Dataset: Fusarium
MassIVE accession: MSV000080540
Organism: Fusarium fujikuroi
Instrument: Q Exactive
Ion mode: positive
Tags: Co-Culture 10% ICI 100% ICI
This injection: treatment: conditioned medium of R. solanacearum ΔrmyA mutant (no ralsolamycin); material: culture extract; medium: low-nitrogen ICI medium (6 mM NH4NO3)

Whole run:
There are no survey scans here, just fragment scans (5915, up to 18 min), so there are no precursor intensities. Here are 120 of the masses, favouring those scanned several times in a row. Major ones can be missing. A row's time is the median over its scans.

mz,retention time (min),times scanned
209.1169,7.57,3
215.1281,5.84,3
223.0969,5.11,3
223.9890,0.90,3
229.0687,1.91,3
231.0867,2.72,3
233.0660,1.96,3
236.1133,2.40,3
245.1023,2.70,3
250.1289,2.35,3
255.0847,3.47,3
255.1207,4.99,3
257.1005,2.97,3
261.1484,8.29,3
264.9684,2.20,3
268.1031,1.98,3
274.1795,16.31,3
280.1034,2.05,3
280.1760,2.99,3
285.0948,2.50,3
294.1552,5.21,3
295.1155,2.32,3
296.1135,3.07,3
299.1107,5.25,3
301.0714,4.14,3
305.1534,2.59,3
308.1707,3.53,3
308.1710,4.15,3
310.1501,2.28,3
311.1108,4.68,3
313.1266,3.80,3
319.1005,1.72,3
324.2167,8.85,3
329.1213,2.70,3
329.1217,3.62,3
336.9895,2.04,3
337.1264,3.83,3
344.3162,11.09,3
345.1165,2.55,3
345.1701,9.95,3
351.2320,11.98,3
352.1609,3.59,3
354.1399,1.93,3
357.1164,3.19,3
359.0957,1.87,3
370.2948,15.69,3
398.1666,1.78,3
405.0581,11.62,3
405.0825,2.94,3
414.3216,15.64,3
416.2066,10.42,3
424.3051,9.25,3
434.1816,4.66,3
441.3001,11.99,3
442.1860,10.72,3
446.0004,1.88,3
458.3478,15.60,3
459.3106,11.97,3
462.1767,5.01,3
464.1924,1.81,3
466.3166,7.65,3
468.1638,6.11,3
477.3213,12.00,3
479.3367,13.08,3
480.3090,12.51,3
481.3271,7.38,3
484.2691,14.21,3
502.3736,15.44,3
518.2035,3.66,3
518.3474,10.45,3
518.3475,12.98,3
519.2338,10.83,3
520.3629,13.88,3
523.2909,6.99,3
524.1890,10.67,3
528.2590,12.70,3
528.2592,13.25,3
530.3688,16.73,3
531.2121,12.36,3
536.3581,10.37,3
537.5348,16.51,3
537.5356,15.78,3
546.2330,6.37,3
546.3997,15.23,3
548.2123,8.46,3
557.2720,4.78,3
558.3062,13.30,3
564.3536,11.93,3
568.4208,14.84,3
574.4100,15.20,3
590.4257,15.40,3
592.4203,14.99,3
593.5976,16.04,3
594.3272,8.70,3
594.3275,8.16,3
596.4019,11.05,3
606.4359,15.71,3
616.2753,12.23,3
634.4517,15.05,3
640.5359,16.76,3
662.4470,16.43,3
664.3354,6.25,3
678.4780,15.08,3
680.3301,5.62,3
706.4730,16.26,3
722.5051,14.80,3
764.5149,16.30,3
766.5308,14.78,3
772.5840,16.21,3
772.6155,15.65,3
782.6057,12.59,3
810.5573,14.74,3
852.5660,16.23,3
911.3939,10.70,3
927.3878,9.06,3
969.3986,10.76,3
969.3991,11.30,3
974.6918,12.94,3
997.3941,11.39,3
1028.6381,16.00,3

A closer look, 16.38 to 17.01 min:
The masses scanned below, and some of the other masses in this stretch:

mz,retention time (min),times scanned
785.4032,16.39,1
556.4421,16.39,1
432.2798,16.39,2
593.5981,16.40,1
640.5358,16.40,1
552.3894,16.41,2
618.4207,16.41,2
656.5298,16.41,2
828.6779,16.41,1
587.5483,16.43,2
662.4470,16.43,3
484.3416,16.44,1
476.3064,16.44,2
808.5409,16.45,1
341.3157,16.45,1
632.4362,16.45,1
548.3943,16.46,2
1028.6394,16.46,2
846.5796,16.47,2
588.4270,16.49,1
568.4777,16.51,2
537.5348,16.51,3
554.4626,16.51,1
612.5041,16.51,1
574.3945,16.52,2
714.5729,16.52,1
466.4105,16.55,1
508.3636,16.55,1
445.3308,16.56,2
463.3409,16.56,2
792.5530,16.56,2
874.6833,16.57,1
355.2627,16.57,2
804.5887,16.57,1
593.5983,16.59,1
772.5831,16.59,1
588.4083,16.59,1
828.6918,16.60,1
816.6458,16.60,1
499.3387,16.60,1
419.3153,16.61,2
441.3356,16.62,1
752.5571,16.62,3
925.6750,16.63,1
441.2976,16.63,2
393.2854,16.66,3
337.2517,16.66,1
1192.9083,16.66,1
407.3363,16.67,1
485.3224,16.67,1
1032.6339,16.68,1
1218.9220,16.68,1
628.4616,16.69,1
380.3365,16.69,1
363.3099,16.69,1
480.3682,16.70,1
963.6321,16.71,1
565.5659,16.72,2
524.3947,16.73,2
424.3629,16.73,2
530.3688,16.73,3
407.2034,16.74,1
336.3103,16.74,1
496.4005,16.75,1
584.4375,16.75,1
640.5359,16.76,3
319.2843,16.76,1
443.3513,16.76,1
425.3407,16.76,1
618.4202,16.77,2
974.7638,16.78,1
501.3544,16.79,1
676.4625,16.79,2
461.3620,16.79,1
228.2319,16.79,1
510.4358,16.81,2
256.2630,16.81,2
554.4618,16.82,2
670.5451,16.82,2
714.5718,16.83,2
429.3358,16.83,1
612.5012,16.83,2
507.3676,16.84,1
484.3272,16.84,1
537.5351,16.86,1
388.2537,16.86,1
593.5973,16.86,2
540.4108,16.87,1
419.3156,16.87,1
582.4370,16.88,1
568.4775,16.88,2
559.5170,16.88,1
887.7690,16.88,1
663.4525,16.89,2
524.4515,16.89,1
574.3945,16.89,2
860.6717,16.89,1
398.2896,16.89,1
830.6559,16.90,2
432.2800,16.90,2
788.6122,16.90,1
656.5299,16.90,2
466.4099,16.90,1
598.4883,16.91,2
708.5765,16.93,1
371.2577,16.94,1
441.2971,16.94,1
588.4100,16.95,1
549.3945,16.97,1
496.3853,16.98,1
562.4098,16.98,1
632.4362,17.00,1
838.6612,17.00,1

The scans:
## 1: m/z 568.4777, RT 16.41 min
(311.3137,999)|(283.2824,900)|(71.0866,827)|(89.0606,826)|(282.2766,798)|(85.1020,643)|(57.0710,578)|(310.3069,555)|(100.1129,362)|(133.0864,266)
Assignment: Tentative composition C30H66NO8+. Confidence 0.82. Class: Organooxygen compounds.
Peaks:
  m/z 57.0710 C4H9+
  m/z 71.0866 C5H11+
  m/z 85.1020 C6H13+

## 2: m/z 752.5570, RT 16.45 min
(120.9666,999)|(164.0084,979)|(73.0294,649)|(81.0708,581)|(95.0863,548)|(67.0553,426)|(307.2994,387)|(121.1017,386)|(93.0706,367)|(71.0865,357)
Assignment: Tentative composition C41H80NNaO7P+. Confidence 0.89. Class: Glycerophospholipids. This scan alone may not settle the call.
Peaks:
  m/z 67.0553 C5H7+
  m/z 71.0865 C5H11+
  m/z 73.0294 C3H5O2+
  m/z 81.0708 C6H9+
  m/z 93.0706 C7H9+
  m/z 95.0863 C7H11+
  m/z 121.1017 C9H13+
  m/z 164.0084 C2H8NNaO4P+

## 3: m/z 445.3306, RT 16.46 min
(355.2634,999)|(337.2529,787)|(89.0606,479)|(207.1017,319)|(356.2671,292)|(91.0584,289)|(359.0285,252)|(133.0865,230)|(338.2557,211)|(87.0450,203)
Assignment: Ion formula C28H45O4+; adduct and structure open. Confidence 0.94. Class: Steroids and steroid derivatives.
Peaks:
  m/z 87.0450 C4H7O2+
  m/z 207.1017 C12H15O3+
  m/z 355.2634 C24H35O2+ (loss of C4H10O2)

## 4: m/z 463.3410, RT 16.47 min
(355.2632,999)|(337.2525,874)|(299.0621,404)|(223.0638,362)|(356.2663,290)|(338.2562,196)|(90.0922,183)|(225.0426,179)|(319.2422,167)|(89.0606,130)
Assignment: Likely formula C28H46O5 ([M+H]+, ion C28H47O5+). Some main peaks are unassigned, so the spectrum may be mixed.

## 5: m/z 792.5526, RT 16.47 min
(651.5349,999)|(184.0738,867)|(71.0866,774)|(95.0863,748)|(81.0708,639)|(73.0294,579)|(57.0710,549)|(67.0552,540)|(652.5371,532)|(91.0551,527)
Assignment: Ion formula C45H79NO8P+; adduct and structure open. Confidence 0.99.
Peaks:
  m/z 57.0710 C4H9+
  m/z 67.0552 C5H7+
  m/z 71.0866 C5H11+
  m/z 73.0294 C3H5O2+
  m/z 81.0708 C6H9+
  m/z 91.0551 C7H7+
  m/z 95.0863 C7H11+
  m/z 184.0738 C5H15NO4P+

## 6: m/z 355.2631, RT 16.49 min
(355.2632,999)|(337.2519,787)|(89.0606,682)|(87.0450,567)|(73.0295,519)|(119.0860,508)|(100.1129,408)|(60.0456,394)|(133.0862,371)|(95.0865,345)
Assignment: Tentative composition C24H35O2+. Confidence 0.80.
Peaks:
  m/z 73.0295 C3H5O2+
  m/z 87.0450 C4H7O2+
  m/z 95.0865 C7H11+
  m/z 119.0860 C9H11+
  m/z 355.2632 C24H35O2+ precursor

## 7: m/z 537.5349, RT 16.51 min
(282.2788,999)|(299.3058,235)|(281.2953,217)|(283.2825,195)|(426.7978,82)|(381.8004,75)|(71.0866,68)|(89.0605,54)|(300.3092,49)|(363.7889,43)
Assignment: Ion formula C34H69N2O2+; adduct and structure open.

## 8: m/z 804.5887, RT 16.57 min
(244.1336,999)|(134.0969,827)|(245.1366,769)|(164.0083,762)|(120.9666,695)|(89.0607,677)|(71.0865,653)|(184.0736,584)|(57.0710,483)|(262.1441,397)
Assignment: Tentative composition C45H84NNaO7P+. This ion alone may not settle the call. Confidence 0.64.
Peaks:
  m/z 57.0710 C4H9+
  m/z 71.0865 C5H11+
  m/z 134.0969 C9H12N+
  m/z 164.0083 C2H8NNaO4P+
  m/z 244.1336 C15H18NO2+
  m/z 262.1441 C15H20NO3+

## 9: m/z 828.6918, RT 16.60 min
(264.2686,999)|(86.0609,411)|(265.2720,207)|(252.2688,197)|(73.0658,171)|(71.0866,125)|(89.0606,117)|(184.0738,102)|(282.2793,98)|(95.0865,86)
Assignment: [M+H]+ of HexCer 42:1;O3, C48H93NO9. Confidence 0.90.
Peaks:
  m/z 71.0866 C5H11+
  m/z 73.0658 C4H9O+
  m/z 86.0609 C4H8NO+
  m/z 95.0865 C7H11+
  m/z 252.2688 C17H34N+
  m/z 264.2686 C18H34N+
  m/z 282.2793 C18H36NO+

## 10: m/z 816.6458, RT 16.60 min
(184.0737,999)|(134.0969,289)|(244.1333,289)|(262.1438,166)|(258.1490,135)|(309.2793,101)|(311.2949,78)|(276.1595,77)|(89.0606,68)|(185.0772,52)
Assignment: PC 38:1, C46H90NO8P, [M+H]+; phosphatidylcholine by its class-specific fragments. Sum composition; the individual chains are not resolved.
Peaks:
  m/z 134.0969 C9H12N+
  m/z 184.0737 C5H15NO4P+
  m/z 244.1333 C15H18NO2+
  m/z 258.1490 C16H20NO2+
  m/z 262.1438 C15H20NO3+
  m/z 276.1595 C16H22NO3+
  m/z 309.2793 C20H37O2+
  m/z 311.2949 C20H39O2+

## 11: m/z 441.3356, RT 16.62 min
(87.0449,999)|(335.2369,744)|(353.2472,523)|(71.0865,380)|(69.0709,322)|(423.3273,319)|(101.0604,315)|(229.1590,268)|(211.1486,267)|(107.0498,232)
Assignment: Precursor loses H2O to 423.3273. Fragments with one fitting formula: 107.0498 C7H7O+, 101.0604 C5H9O2+, 87.0449 C4H7O2+.

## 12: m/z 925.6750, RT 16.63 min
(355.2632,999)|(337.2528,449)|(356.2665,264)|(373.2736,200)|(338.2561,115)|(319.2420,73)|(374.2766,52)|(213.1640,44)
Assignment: Elutes with scan 4, and together they fit one molecule, C28H46O5, as [M+H]+ there and [2M+H]+ here. The ion is then C56H93O10+.
Peaks:
  m/z 213.1640 C16H21+
  m/z 319.2420 C24H31+
  m/z 337.2528 C24H33O+
  m/z 355.2632 C24H35O2+
  m/z 373.2736 C24H37O3+

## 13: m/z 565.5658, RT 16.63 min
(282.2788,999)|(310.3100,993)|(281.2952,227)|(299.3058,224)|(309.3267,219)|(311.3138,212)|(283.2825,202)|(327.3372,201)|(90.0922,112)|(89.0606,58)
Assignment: Ion formula C36H73N2O2+; adduct and structure open.

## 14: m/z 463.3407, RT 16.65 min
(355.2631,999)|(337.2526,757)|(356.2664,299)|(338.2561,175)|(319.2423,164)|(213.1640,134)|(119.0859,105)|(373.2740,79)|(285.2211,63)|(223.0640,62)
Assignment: Likely formula C28H46O5 ([M+H]+, ion C28H47O5+). Some main peaks are unassigned, so the spectrum may be mixed.

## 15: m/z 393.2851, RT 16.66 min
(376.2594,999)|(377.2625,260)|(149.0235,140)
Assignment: Tentative composition C21H37N4O3+. Confidence 0.64.
Possible structures for C21H33N3O3 [M+NH4]+ (probability):
  CC(C)(C)C(=O)Nc1cc(NC(=O)C(C)(C)C)cc(NC(=O)C(C)(C)C)c1, p=25%
  not listed, p=75%
Peaks:
  m/z 149.0235 C8H5O3+
  m/z 376.2594 C21H34N3O3+ (loss of NH3)

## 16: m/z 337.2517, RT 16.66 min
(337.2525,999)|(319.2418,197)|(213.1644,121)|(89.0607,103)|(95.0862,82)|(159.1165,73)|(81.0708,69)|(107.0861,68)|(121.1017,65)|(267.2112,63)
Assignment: Tentative composition C24H33O+. Possibly formed in the source. Confidence 0.88.
Peaks:
  m/z 81.0708 C6H9+
  m/z 95.0862 C7H11+
  m/z 107.0861 C8H11+
  m/z 121.1017 C9H13+
  m/z 159.1165 C12H15+
  m/z 213.1644 C16H21+
  m/z 267.2112 C20H27+ (loss of C4H6O)
  m/z 337.2525 C24H33O+ precursor

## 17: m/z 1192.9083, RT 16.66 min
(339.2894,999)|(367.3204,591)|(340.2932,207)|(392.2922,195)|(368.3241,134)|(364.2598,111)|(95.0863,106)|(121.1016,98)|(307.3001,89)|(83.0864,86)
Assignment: Fragments with one fitting formula: 121.1016 C9H13+, 95.0863 C7H11+, 83.0864 C6H11+.

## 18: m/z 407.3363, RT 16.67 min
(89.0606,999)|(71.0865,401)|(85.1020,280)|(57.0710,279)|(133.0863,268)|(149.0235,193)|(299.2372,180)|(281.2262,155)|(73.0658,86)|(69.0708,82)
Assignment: Likely Laureth-5, CCCCCCCCCCCCOCCOCCOCCOCCOCCO or a close isomer (C22H46O6, [M+H]+). Confidence 0.78. Class: Organooxygen compounds.
Peaks:
  m/z 57.0710 C4H9+
  m/z 69.0708 C5H9+
  m/z 71.0865 C5H11+
  m/z 73.0658 C4H9O+
  m/z 85.1020 C6H13+

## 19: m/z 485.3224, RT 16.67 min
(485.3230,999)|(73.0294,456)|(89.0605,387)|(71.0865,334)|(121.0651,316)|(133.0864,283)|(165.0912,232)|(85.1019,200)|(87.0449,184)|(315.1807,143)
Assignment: Fragments with one fitting formula: 133.0864 C6H13O3+, 121.0651 C8H9O+, 89.0605 C4H9O2+, 87.0449 C4H7O2+, 85.1019 C6H13+. Possible markers: 133.0864 (polyethylene glycol unit), 89.0605 (polyethylene glycol unit).

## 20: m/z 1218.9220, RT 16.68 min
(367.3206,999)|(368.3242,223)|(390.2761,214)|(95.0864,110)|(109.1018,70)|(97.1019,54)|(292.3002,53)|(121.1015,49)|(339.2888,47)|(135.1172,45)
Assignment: Fragments with one fitting formula: 109.1018 C8H13+, 97.1019 C7H13+, 95.0864 C7H11+.

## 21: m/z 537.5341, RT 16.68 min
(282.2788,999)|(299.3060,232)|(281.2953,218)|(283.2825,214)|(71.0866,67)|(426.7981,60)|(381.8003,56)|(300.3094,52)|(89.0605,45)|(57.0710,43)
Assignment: Ion formula C34H69N2O2+; adduct and structure open.

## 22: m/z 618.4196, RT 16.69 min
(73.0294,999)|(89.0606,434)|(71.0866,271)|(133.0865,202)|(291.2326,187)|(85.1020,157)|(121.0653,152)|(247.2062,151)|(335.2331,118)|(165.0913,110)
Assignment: Tentative composition C32H60NO10+. Confidence 0.63.
Possible structures for C32H56O10 [M+NH4]+ (probability):
  CCCCCCCCCc1ccc(OCCOCCOCCOCCOCCOCCOCCOCCOC=O)cc1 (in silico), p=10%
  CCCCCCCCCc1ccc(OCCOCCOCCOCCOCCOCCOCCOCCC(=O)O)cc1, p=4%
  not listed, p=86%
Peaks:
  m/z 71.0866 C5H11+
  m/z 73.0294 C3H5O2+
  m/z 85.1020 C6H13+
  m/z 89.0606 C4H9O2+
  m/z 121.0653 C8H9O+
  m/z 133.0865 C6H13O3+
  m/z 165.0913 C10H13O2+
  m/z 247.2062 C17H27O+
  m/z 291.2326 C19H31O2+

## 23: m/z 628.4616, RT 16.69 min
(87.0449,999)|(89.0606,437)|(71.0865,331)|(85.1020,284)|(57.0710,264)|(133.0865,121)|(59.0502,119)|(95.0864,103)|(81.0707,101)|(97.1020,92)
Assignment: Likely formula C31H62O11 ([M+NH4]+, ion C31H66NO11+). Confidence 0.95.
Peaks:
  m/z 57.0710 C4H9+
  m/z 59.0502 C3H7O+
  m/z 71.0865 C5H11+
  m/z 81.0707 C6H9+
  m/z 85.1020 C6H13+
  m/z 87.0449 C4H7O2+
  m/z 89.0606 C4H9O2+
  m/z 95.0864 C7H11+
  m/z 97.1020 C7H13+
  m/z 133.0865 C6H13O3+

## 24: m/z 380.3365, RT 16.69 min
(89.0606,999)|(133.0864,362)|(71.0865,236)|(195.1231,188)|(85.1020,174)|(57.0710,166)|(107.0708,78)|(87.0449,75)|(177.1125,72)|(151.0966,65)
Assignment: Likely 3,6,9,12-Tetraoxatetracosan-1-ol, CCCCCCCCCCCCOCCOCCOCCOCCO or a close isomer (C20H42O5, [M+NH4]+). Confidence 0.80. Class: Organooxygen compounds.
Peaks:
  m/z 57.0710 C4H9+
  m/z 71.0865 C5H11+
  m/z 85.1020 C6H13+
  m/z 87.0449 C4H7O2+
  m/z 107.0708 C4H11O3+
  m/z 151.0966 C6H15O4+
  m/z 195.1231 C8H19O5+

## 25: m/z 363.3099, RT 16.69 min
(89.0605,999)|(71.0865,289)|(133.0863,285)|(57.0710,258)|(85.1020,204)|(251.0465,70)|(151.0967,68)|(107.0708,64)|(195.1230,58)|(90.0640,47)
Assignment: Comes out with scan 24, and the two masses fit one molecule, C20H42O5, as [M+NH4]+ there and [M+H]+ here. Formula C20H42O5, ion [M+H]+. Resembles 3,6,9,12-Tetraoxatetracosan-1-ol (CCCCCCCCCCCCOCCOCCOCCOCCO) but not peak for peak; possibly an isomer. Chain, branch and double-bond positions are not determined.
Peaks:
  m/z 57.0710 C4H9+
  m/z 71.0865 C5H11+
  m/z 85.1020 C6H13+
  m/z 107.0708 C4H11O3+
  m/z 151.0967 C6H15O4+
  m/z 195.1230 C8H19O5+

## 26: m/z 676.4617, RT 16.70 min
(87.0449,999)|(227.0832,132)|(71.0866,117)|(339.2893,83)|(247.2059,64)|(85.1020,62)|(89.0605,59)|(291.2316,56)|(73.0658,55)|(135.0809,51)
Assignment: Tentatively CCCCCCCCCc1ccc(OCCOCCOCCOCCOCCOCCOCCOCCOCCOC(C)=O)cc1 or a related isomer (C35H62O11, [M+NH4]+). Confidence 0.51. Class: Phenol ethers.
Possible structures for C35H62O11 [M+NH4]+ (probability):
  CCCCCCCCCc1ccc(OCCOCCOCCOCCOCCOCCOCCOCCOCCOC(C)=O)cc1, p=37%
  CCCCCCCCCc1ccc(OCCOCCOCCOCCOCCOCCOCCOCCOCCC(=O)OC)cc1, p=10%
  CCCCCCCCCc1ccc(OCCOCCOCCOCCOCCOCCOCCOCCOCCOCC=O)cc1, p=4%
  not listed, p=49%
Peaks:
  m/z 71.0866 C5H11+
  m/z 73.0658 C4H9O+
  m/z 85.1020 C6H13+
  m/z 87.0449 C4H7O2+
  m/z 89.0605 C4H9O2+
  m/z 135.0809 C9H11O+
  m/z 247.2059 C17H27O+
  m/z 339.2893 C21H39O3+

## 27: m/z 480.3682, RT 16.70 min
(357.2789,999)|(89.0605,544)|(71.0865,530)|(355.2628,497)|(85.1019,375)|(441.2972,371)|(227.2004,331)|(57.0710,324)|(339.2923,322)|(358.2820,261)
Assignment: Tentative composition C28H50NO5+. Confidence 0.79. Class: Steroids and steroid derivatives.
Peaks:
  m/z 57.0710 C4H9+
  m/z 71.0865 C5H11+
  m/z 85.1019 C6H13+
  m/z 227.2004 C14H27O2+

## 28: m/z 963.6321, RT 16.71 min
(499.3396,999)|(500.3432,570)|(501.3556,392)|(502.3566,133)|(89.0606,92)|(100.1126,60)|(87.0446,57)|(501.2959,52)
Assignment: Fragments with one fitting formula: 100.1126 C6H14N+, 89.0606 C4H9O2+, 87.0446 C4H7O2+.

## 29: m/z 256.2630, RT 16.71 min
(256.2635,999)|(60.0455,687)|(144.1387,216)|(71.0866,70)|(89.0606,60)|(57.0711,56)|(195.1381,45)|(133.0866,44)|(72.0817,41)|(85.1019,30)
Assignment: Likely formula C16H33NO ([M+H]+, ion C16H34NO+). Confidence 0.75.
Possible structures for C16H33NO [M+H]+ (probability):
  N-tetradecylacetamide, CCCCCCCCCCCCCCNC(C)=O, p=16%
  N-tetradecan-2-ylacetamide, CCCCCCCCCCCCC(C)NC(C)=O, p=4%
  not listed, p=80%
Peaks:
  m/z 57.0711 C4H9+
  m/z 60.0455 C2H6NO+
  m/z 71.0866 C5H11+
  m/z 72.0817 C4H10N+
  m/z 85.1019 C6H13+
  m/z 144.1387 C8H18NO+
  m/z 256.2635 C16H34NO+ precursor

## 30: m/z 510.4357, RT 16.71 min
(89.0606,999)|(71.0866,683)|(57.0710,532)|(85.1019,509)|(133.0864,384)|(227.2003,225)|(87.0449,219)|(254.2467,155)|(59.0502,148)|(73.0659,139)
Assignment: Tentatively CCCCCCCCCCCCCCCOCCOCCOCCOCCOCCOCCO or a related isomer (C27H56O7, [M+NH4]+). Confidence 0.52. Class: Organooxygen compounds.
Possible structures for C27H56O7 [M+NH4]+ (probability):
  CCCCCCCCCCCCCCCOCCOCCOCCOCCOCCOCCO, p=36%
  CCCCCCCCCCCCOCCOCCOCCOCCOCCOCCOC(C)C, p=5%
  not listed, p=59%
Peaks:
  m/z 57.0710 C4H9+
  m/z 59.0502 C3H7O+
  m/z 71.0866 C5H11+
  m/z 73.0659 C4H9O+
  m/z 85.1019 C6H13+
  m/z 87.0449 C4H7O2+

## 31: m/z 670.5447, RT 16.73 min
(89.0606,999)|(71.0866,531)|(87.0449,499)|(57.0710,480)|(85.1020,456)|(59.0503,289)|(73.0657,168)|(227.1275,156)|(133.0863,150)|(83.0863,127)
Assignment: Likely formula C35H72O10 ([M+NH4]+, ion C35H76NO10+). Confidence 0.94. Class: Organooxygen compounds.
Possible structures for C35H72O10 [M+NH4]+ (probability):
  CCCCCCCCCCCCOCC(C)OCC(C)OCC(C)OCC(C)OCC(C)OCCOCCOCCOCCO, p=7%
  CCCCCCCCCCCCOCCOCCOCCOCCOCCOCCOCCOCCOCCOCCCCC, p=7%
  CCCCCCCCCCCCOCCOCCOCCOCCOC(C)COC(C)COC(C)COC(C)COC(C)CO, p=5%
  CCCCCCCCCCCCOCCOCCOCCOCCOCCOCCOCCOCCOCCOCC(C)CC, p=5%
  not listed, p=76%
Peaks:
  m/z 57.0710 C4H9+
  m/z 59.0503 C3H7O+
  m/z 71.0866 C5H11+
  m/z 73.0657 C4H9O+
  m/z 83.0863 C6H11+
  m/z 85.1020 C6H13+
  m/z 87.0449 C4H7O2+

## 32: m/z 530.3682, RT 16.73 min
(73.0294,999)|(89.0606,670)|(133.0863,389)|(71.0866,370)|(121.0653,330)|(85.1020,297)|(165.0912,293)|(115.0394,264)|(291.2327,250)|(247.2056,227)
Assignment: [M+NH4]+ of C28H48O8; best candidate, uncertain: CCCCCCCCCc1ccc(OCCOCCOCCOCCOCCOCCC(=O)O)cc1. Confidence 0.57.
Possible structures for C28H48O8 [M+NH4]+ (probability):
  CCCCCCCCCc1ccc(OCCOCCOCCOCCOCCOCCC(=O)O)cc1, p=57%
  CCCCCCCCCc1ccc(OCCOCCOCCOCCOCCOCC(=O)OC)cc1, p=7%
  not listed, p=36%
Peaks:
  m/z 71.0866 C5H11+
  m/z 73.0294 C3H5O2+
  m/z 85.1020 C6H13+
  m/z 115.0394 C5H7O3+
  m/z 121.0653 C8H9O+
  m/z 165.0912 C10H13O2+
  m/z 247.2056 C17H27O+
  m/z 291.2327 C19H31O2+

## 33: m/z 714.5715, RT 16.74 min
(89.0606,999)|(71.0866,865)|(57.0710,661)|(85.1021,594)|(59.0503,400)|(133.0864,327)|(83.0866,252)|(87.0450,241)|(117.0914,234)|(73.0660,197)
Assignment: Likely formula C37H76O11 ([M+NH4]+, ion C37H80NO11+). Confidence 0.96. Class: Organooxygen compounds.
Possible structures for C37H76O11 [M+NH4]+ (probability):
  CCCCCCCCCCCCCCCCCOCCOCCOCCOCCOCCOCCOCCOCCOCCOCCO, p=10%
  not listed, p=90%
Peaks:
  m/z 57.0710 C4H9+
  m/z 59.0503 C3H7O+
  m/z 71.0866 C5H11+
  m/z 73.0660 C4H9O+
  m/z 83.0866 C6H11+
  m/z 85.1021 C6H13+
  m/z 87.0450 C4H7O2+
  m/z 117.0914 C6H13O2+

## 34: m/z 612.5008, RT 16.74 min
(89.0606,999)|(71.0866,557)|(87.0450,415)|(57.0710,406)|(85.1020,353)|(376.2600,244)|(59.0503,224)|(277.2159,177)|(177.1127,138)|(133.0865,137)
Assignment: Tentatively CCCCCCCCCCCCCCCCOCCOCCOCCOCCOCCOCCOCCOCCO or a related isomer (C32H66O9, [M+NH4]+). Confidence 0.52. Class: Organooxygen compounds.
Possible structures for C32H66O9 [M+NH4]+ (probability):
  CCCCCCCCCCCCCCCCOCCOCCOCCOCCOCCOCCOCCOCCO, p=24%
  CCCCCCCCCCCCCCOCC(C)OCC(C)OCCOCCOCCOCCOCCOCCO, p=8%
  CCCCCCCCCCCCCCCOCC(C)OCCOCCOCCOCCOCCOCCOCCO, p=3%
  not listed, p=65%
Peaks:
  m/z 57.0710 C4H9+
  m/z 59.0503 C3H7O+
  m/z 71.0866 C5H11+
  m/z 85.1020 C6H13+
  m/z 87.0450 C4H7O2+

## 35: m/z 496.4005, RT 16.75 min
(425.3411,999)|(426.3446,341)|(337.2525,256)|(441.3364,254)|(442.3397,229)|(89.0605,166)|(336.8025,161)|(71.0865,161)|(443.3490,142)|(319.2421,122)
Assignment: Likely CCCCCOC(=O)CCC(C)C1CCC2C3C(O)CC4CC(O)CCC4(C)C3CC(O)C12C or a close isomer (C29H50O5, [M+NH4]+). Some main peaks are unassigned, so the spectrum may be mixed.

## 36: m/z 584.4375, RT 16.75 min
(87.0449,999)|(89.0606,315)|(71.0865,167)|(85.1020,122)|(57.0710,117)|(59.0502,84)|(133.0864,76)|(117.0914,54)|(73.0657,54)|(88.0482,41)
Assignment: Likely formula C29H58O10 ([M+NH4]+, ion C29H62NO10+). Confidence 0.97.
Possible structures for C29H58O10 [M+NH4]+ (probability):
  CCCCCCCCCCCOCCOCCOCCOCCOCCOCCOCCOCCC(=O)OC (in silico), p=9%
  CCCCCCCCCCCOCCOCCOCCOCCOCCOCCOCCOCCOC(C)=O (in silico), p=6%
  not listed, p=85%
Peaks:
  m/z 57.0710 C4H9+
  m/z 59.0502 C3H7O+
  m/z 71.0865 C5H11+
  m/z 73.0657 C4H9O+
  m/z 85.1020 C6H13+
  m/z 87.0449 C4H7O2+
  m/z 89.0606 C4H9O2+
  m/z 117.0914 C6H13O2+
  m/z 133.0864 C6H13O3+

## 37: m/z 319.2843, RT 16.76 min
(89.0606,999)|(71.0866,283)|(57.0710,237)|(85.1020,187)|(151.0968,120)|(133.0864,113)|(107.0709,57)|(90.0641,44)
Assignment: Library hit: Triethylene Glycol Monododecyl Ether; C18H38O4; [M+H]+; CCCCCCCCCCCCOCCOCCOCCO. Chain isomers are possible.
Peaks:
  m/z 57.0710 C4H9+
  m/z 71.0866 C5H11+
  m/z 85.1020 C6H13+
  m/z 107.0709 C4H11O3+
  m/z 151.0968 C6H15O4+

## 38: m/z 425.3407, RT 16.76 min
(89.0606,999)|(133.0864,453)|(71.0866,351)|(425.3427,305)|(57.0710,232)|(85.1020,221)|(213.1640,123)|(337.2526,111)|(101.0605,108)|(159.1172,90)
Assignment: Ion formula C29H45O2+; adduct and structure open. This ion alone may not settle the call. Confidence 0.95.
Peaks:
  m/z 57.0710 C4H9+
  m/z 71.0866 C5H11+
  m/z 85.1020 C6H13+
  m/z 101.0605 C5H9O2+
  m/z 159.1172 C12H15+
  m/z 213.1640 C16H21+
  m/z 337.2526 C24H33O+ (loss of C5H12O)
  m/z 425.3427 C29H45O2+ precursor

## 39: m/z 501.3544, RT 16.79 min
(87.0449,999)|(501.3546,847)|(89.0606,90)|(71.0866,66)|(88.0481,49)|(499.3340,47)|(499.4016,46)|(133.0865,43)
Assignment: Elutes with scan 35, and the two masses fit one molecule, C29H50O5, as [M+NH4]+ there and [M+Na]+ here. The ion is then C29H50NaO5+.
Peaks:
  m/z 71.0866 C5H11+
  m/z 87.0449 C4H7O2+
  m/z 501.3546 C29H50NaO5+ precursor

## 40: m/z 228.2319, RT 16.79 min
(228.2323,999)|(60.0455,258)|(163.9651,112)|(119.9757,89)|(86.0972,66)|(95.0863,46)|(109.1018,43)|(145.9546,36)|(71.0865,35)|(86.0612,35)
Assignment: Likely formula C14H29NO ([M+H]+, ion C14H30NO+). Confidence 0.96.
Possible structures for C14H29NO [M+H]+ (probability):
  N-dodecylacetamide, CCCCCCCCCCCCNC(C)=O, p=35%
  not listed, p=65%
Peaks:
  m/z 60.0455 C2H6NO+
  m/z 71.0865 C5H11+
  m/z 86.0612 C4H8NO+
  m/z 86.0972 C5H12N+
  m/z 95.0863 C7H11+
  m/z 109.1018 C8H13+
  m/z 228.2323 C14H30NO+ precursor

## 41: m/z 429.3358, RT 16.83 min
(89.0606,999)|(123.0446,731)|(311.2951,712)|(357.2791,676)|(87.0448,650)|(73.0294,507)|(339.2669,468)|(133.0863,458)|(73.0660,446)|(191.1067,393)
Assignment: Ion formula C28H45O3+; adduct and structure open. Confidence 0.99. Class: Steroids and steroid derivatives. Possibly formed in the source.
Peaks:
  m/z 73.0294 C3H5O2+
  m/z 73.0660 C4H9O+
  m/z 87.0448 C4H7O2+
  m/z 123.0446 C7H7O2+
  m/z 191.1067 C12H15O2+
  m/z 311.2951 C20H39O2+
  m/z 357.2791 C24H37O2+ (loss of C4H8O)

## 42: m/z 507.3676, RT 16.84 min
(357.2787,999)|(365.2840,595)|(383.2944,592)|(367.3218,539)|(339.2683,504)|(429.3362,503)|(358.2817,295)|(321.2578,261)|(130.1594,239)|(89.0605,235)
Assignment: Likely formula C30H50O6 ([M+H]+, ion C30H51O6+). Confidence 0.89. Class: Steroids and steroid derivatives.
Peaks:
  m/z 357.2787 C24H37O2+
  m/z 367.3218 C23H43O3+
  m/z 429.3362 C28H45O3+ (loss of C2H6O3)

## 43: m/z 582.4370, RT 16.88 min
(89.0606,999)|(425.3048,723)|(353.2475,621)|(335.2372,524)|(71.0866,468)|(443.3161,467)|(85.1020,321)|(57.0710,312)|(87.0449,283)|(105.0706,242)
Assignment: Likely formula C33H56O7 ([M+NH4]+, ion C33H60NO7+). Confidence 0.97.
Peaks:
  m/z 57.0710 C4H9+
  m/z 71.0866 C5H11+
  m/z 85.1020 C6H13+
  m/z 87.0449 C4H7O2+
  m/z 105.0706 C8H9+

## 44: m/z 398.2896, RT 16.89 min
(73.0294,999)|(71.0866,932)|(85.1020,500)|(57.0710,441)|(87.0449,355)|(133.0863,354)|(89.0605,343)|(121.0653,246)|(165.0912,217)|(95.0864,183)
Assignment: Likely formula C22H36O5 ([M+NH4]+, ion C22H40NO5+). Confidence 0.93.
Peaks:
  m/z 57.0710 C4H9+
  m/z 71.0866 C5H11+
  m/z 73.0294 C3H5O2+
  m/z 85.1020 C6H13+
  m/z 87.0449 C4H7O2+
  m/z 95.0864 C7H11+
  m/z 121.0653 C8H9O+
  m/z 165.0912 C10H13O2+

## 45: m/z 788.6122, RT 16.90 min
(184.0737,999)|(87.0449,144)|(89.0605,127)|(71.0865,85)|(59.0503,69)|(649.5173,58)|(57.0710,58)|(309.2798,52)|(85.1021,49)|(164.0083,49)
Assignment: Fragments are those of a phosphatidylcholine. Mass fits PC 36:1, C44H86NO8P, as [M+H]+. Sum composition; the individual chains are not resolved.
Peaks:
  m/z 57.0710 C4H9+
  m/z 59.0503 C3H7O+
  m/z 71.0865 C5H11+
  m/z 85.1021 C6H13+
  m/z 87.0449 C4H7O2+
  m/z 184.0737 C5H15NO4P+
  m/z 309.2798 C20H37O2+
  m/z 649.5173 C36H74O7P+

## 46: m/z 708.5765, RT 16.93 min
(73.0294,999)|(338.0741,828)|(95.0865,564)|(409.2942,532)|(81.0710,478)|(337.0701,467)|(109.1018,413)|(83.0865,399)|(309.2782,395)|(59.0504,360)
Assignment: Tentative composition C42H78NO7+. Confidence 0.56.
Peaks:
  m/z 73.0294 C3H5O2+
  m/z 81.0710 C6H9+
  m/z 83.0865 C6H11+
  m/z 95.0865 C7H11+
  m/z 109.1018 C8H13+

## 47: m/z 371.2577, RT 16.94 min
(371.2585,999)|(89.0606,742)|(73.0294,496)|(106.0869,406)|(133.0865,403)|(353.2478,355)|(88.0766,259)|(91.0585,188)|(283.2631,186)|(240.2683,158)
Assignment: Tentative composition C24H35O3+. Confidence 0.84.
Peaks:
  m/z 73.0294 C3H5O2+
  m/z 353.2478 C24H33O2+ (loss of H2O)
  m/z 371.2585 C24H35O3+ precursor

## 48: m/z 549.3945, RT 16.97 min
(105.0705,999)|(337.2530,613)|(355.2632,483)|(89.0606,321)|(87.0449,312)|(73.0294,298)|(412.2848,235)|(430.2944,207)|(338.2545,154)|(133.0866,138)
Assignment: Fragments with one fitting formula: 133.0866 C6H13O3+, 105.0705 C8H9+, 89.0606 C4H9O2+, 87.0449 C4H7O2+. Possible markers: 89.0606 (polyethylene glycol unit).

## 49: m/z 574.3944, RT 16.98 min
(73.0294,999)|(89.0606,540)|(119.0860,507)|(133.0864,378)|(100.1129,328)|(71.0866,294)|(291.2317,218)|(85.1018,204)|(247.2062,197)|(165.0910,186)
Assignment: Ion formula C30H56NO9+; adduct and structure open. Confidence 0.91.
Peaks:
  m/z 71.0866 C5H11+
  m/z 73.0294 C3H5O2+
  m/z 85.1018 C6H13+
  m/z 89.0606 C4H9O2+
  m/z 119.0860 C9H11+
  m/z 133.0864 C6H13O3+
  m/z 165.0910 C10H13O2+
  m/z 247.2062 C17H27O+
  m/z 291.2317 C19H31O2+

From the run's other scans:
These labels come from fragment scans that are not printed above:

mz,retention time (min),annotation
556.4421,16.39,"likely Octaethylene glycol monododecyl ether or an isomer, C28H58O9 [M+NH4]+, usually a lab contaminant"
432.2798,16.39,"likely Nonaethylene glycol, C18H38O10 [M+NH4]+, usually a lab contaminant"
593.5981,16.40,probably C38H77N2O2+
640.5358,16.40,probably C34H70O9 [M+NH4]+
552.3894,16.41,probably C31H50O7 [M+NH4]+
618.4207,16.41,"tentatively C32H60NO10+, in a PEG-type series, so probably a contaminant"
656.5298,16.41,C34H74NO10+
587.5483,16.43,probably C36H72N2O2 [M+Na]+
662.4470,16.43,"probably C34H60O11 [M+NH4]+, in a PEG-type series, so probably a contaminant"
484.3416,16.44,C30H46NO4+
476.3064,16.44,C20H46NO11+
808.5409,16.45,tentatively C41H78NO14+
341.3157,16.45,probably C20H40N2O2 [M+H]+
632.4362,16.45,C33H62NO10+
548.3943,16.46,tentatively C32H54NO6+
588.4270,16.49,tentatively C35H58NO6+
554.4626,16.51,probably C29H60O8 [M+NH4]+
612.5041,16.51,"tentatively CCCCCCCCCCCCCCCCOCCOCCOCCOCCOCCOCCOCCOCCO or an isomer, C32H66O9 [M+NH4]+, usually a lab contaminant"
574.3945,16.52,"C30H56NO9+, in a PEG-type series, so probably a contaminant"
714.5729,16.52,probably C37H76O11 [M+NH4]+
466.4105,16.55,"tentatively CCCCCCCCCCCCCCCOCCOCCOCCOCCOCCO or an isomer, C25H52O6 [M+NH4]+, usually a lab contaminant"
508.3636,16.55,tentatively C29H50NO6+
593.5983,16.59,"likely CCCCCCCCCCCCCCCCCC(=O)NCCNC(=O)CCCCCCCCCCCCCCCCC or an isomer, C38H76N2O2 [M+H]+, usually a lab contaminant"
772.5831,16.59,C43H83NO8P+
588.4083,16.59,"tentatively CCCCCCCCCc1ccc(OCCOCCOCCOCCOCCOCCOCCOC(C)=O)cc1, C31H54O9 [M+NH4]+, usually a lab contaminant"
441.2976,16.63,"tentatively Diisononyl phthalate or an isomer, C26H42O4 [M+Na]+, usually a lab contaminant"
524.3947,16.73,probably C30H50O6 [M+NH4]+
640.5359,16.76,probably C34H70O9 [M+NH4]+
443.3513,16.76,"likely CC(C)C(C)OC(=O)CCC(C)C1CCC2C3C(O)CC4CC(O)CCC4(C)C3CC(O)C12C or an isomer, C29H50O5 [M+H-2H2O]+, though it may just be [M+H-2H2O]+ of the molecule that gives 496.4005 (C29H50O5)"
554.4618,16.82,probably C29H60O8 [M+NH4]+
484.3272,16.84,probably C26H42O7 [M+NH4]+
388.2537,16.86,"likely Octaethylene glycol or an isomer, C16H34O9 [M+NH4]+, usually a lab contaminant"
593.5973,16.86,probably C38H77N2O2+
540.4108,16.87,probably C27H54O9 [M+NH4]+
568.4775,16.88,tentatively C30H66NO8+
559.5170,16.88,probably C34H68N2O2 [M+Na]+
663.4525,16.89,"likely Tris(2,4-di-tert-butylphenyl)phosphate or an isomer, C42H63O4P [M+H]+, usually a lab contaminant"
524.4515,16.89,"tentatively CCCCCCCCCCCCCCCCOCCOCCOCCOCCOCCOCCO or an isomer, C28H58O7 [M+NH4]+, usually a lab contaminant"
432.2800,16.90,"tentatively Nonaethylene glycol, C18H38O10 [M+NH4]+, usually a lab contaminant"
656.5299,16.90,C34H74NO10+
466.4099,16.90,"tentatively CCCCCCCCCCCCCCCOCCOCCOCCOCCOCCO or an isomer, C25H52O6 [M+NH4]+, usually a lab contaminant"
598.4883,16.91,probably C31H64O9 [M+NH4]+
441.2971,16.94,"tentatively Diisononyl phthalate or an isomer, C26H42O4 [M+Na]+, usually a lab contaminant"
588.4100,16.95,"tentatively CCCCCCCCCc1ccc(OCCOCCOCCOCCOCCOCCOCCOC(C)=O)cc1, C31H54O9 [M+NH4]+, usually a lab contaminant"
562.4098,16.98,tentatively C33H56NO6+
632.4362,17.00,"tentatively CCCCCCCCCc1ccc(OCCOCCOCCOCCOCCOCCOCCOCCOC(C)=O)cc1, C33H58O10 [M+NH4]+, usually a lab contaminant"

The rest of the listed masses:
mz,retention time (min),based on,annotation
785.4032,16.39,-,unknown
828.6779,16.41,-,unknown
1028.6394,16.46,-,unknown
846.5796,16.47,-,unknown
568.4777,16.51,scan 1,tentatively C30H66NO8+
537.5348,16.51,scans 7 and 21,probably C34H69N2O2+
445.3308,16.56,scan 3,C28H45O4+
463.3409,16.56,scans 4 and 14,probably C28H46O5 [M+H]+ (the spectrum may be mixed)
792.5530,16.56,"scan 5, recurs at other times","C45H79NO8P+ (perhaps background, or a peak's tail)"
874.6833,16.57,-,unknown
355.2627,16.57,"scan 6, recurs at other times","tentatively C24H35O2+ (perhaps background, or a peak's tail)"
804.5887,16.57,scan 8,tentatively C45H84NNaO7P+
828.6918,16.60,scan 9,"HexCer 42:1;O3, C48H93NO9 [M+H]+"
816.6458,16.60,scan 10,"PC 38:1, C46H90NO8P [M+H]+"
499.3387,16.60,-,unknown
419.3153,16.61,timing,"probably [M+H]+ of the molecule that gives 441.2976 (tentatively Diisononyl phthalate or an isomer), usually a lab contaminant"
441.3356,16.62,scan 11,unknown
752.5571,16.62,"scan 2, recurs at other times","tentatively C41H80NNaO7P+ (perhaps background, or a peak's tail)"
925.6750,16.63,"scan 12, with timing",probably [2M+H]+ of the molecule that gives 463.3409 (C28H46O5)
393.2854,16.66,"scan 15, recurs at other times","tentatively C21H37N4O3+ (perhaps background, or a peak's tail)"
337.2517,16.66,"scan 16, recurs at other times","tentatively C24H33O+ (perhaps background, or a peak's tail)"
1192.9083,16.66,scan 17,unknown
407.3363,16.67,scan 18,"likely Laureth-5 or an isomer, C22H46O6 [M+H]+, usually a lab contaminant"
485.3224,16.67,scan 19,unknown
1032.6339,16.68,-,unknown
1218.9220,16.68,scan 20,unknown
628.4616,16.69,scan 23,probably C31H62O11 [M+NH4]+
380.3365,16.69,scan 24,"likely 3,6,9,12-Tetraoxatetracosan-1-ol or an isomer, C20H42O5 [M+NH4]+, usually a lab contaminant"
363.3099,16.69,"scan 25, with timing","probably [M+H]+ of the molecule that gives 380.3365 (likely 3,6,9,12-Tetraoxatetracosan-1-ol or an isomer), usually a lab contaminant"
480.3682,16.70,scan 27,tentatively C28H50NO5+
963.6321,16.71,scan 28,unknown
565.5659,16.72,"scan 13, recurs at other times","probably C36H73N2O2+ (perhaps background, or a peak's tail)"
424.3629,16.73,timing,"probably [M+NH4]+ of the molecule that gives 407.3363 (likely Laureth-5 or an isomer), usually a lab contaminant"
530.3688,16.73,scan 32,"tentatively CCCCCCCCCc1ccc(OCCOCCOCCOCCOCCOCCC(=O)O)cc1, C28H48O8 [M+NH4]+, usually a lab contaminant"
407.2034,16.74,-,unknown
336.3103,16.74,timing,"probably [M+NH4]+ of the molecule that gives 319.2843 (putatively Triethylene Glycol Monododecyl Ether or an isomer), usually a lab contaminant"
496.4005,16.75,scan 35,"likely CCCCCOC(=O)CCC(C)C1CCC2C3C(O)CC4CC(O)CCC4(C)C3CC(O)C12C or an isomer, C29H50O5 [M+NH4]+ (the spectrum may be mixed)"
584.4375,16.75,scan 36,probably C29H58O10 [M+NH4]+
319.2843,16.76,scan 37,"putatively Triethylene Glycol Monododecyl Ether or an isomer, C18H38O4 [M+H]+, usually a lab contaminant"
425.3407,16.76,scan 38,probably C29H45O2+
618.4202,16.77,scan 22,"tentatively C32H60NO10+, in a PEG-type series, so probably a contaminant"
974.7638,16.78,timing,probably [2M+NH4]+ of the molecule that gives 496.4005 (C29H50O5)
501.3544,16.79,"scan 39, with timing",probably [M+Na]+ of the molecule that gives 496.4005 (C29H50O5)
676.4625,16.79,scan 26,"tentatively CCCCCCCCCc1ccc(OCCOCCOCCOCCOCCOCCOCCOCCOCCOC(C)=O)cc1 or an isomer, C35H62O11 [M+NH4]+, usually a lab contaminant"
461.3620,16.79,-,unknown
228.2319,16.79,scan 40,probably C14H29NO [M+H]+
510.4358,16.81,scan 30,"tentatively CCCCCCCCCCCCCCCOCCOCCOCCOCCOCCOCCO or an isomer, C27H56O7 [M+NH4]+, usually a lab contaminant"
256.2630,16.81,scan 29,probably C16H33NO [M+H]+
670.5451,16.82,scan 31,probably C35H72O10 [M+NH4]+
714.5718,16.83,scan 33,probably C37H76O11 [M+NH4]+
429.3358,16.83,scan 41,C28H45O3+
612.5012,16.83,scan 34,"tentatively CCCCCCCCCCCCCCCCOCCOCCOCCOCCOCCOCCOCCOCCO or an isomer, C32H66O9 [M+NH4]+, usually a lab contaminant"
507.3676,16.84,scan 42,probably C30H50O6 [M+H]+
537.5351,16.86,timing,probably [M+H]+ of the molecule that gives 559.5170 (C34H68N2O2)
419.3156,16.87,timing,"probably [M+H]+ of the molecule that gives 441.2971 (tentatively Diisononyl phthalate or an isomer), usually a lab contaminant"
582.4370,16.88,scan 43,probably C33H56O7 [M+NH4]+
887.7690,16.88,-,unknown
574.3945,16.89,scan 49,"C30H56NO9+, in a PEG-type series, so probably a contaminant"
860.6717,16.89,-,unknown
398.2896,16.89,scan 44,probably C22H36O5 [M+NH4]+
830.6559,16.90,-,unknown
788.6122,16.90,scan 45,"PC 36:1, C44H86NO8P [M+H]+"
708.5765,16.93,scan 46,tentatively C42H78NO7+
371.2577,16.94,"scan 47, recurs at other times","tentatively C24H35O3+ (perhaps background, or a peak's tail)"
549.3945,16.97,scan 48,unknown
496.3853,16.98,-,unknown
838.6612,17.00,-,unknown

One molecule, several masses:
- At 16.56 min, 2 masses probably come from one molecule, C28H46O5: 463.3409 [M+H]+ and 925.6750 [2M+H]+.
- At 16.63 min, 2 masses probably come from one molecule, tentatively Diisononyl phthalate or an isomer (C26H42O4), usually a lab contaminant: 441.2976 [M+Na]+ and 419.3153 [M+H]+.
- At 16.67 min, 2 masses probably come from one molecule, likely Laureth-5 or an isomer (C22H46O6), usually a lab contaminant: 407.3363 [M+H]+ and 424.3629 [M+NH4]+.
- At 16.69 min, 2 masses probably come from one molecule, likely 3,6,9,12-Tetraoxatetracosan-1-ol or an isomer (C20H42O5), usually a lab contaminant: 380.3365 [M+NH4]+ and 363.3099 [M+H]+.
- At 16.75 min, 3 masses probably come from one molecule, likely CCCCCOC(=O)CCC(C)C1CCC2C3C(O)CC4CC(O)CCC4(C)C3CC(O)C12C or an isomer (C29H50O5): 496.4005 [M+NH4]+, 501.3544 [M+Na]+ and 974.7638 [2M+NH4]+.
- At 16.76 min, 2 masses probably come from one molecule, putatively Triethylene Glycol Monododecyl Ether or an isomer (C18H38O4), usually a lab contaminant: 319.2843 [M+H]+ and 336.3103 [M+NH4]+.
- At 16.88 min, 2 masses probably come from one molecule, C34H68N2O2: 559.5170 [M+Na]+ and 537.5351 [M+H]+.
- At 16.94 min, 2 masses probably come from one molecule, tentatively Diisononyl phthalate or an isomer (C26H42O4), usually a lab contaminant: 441.2971 [M+Na]+ and 419.3156 [M+H]+.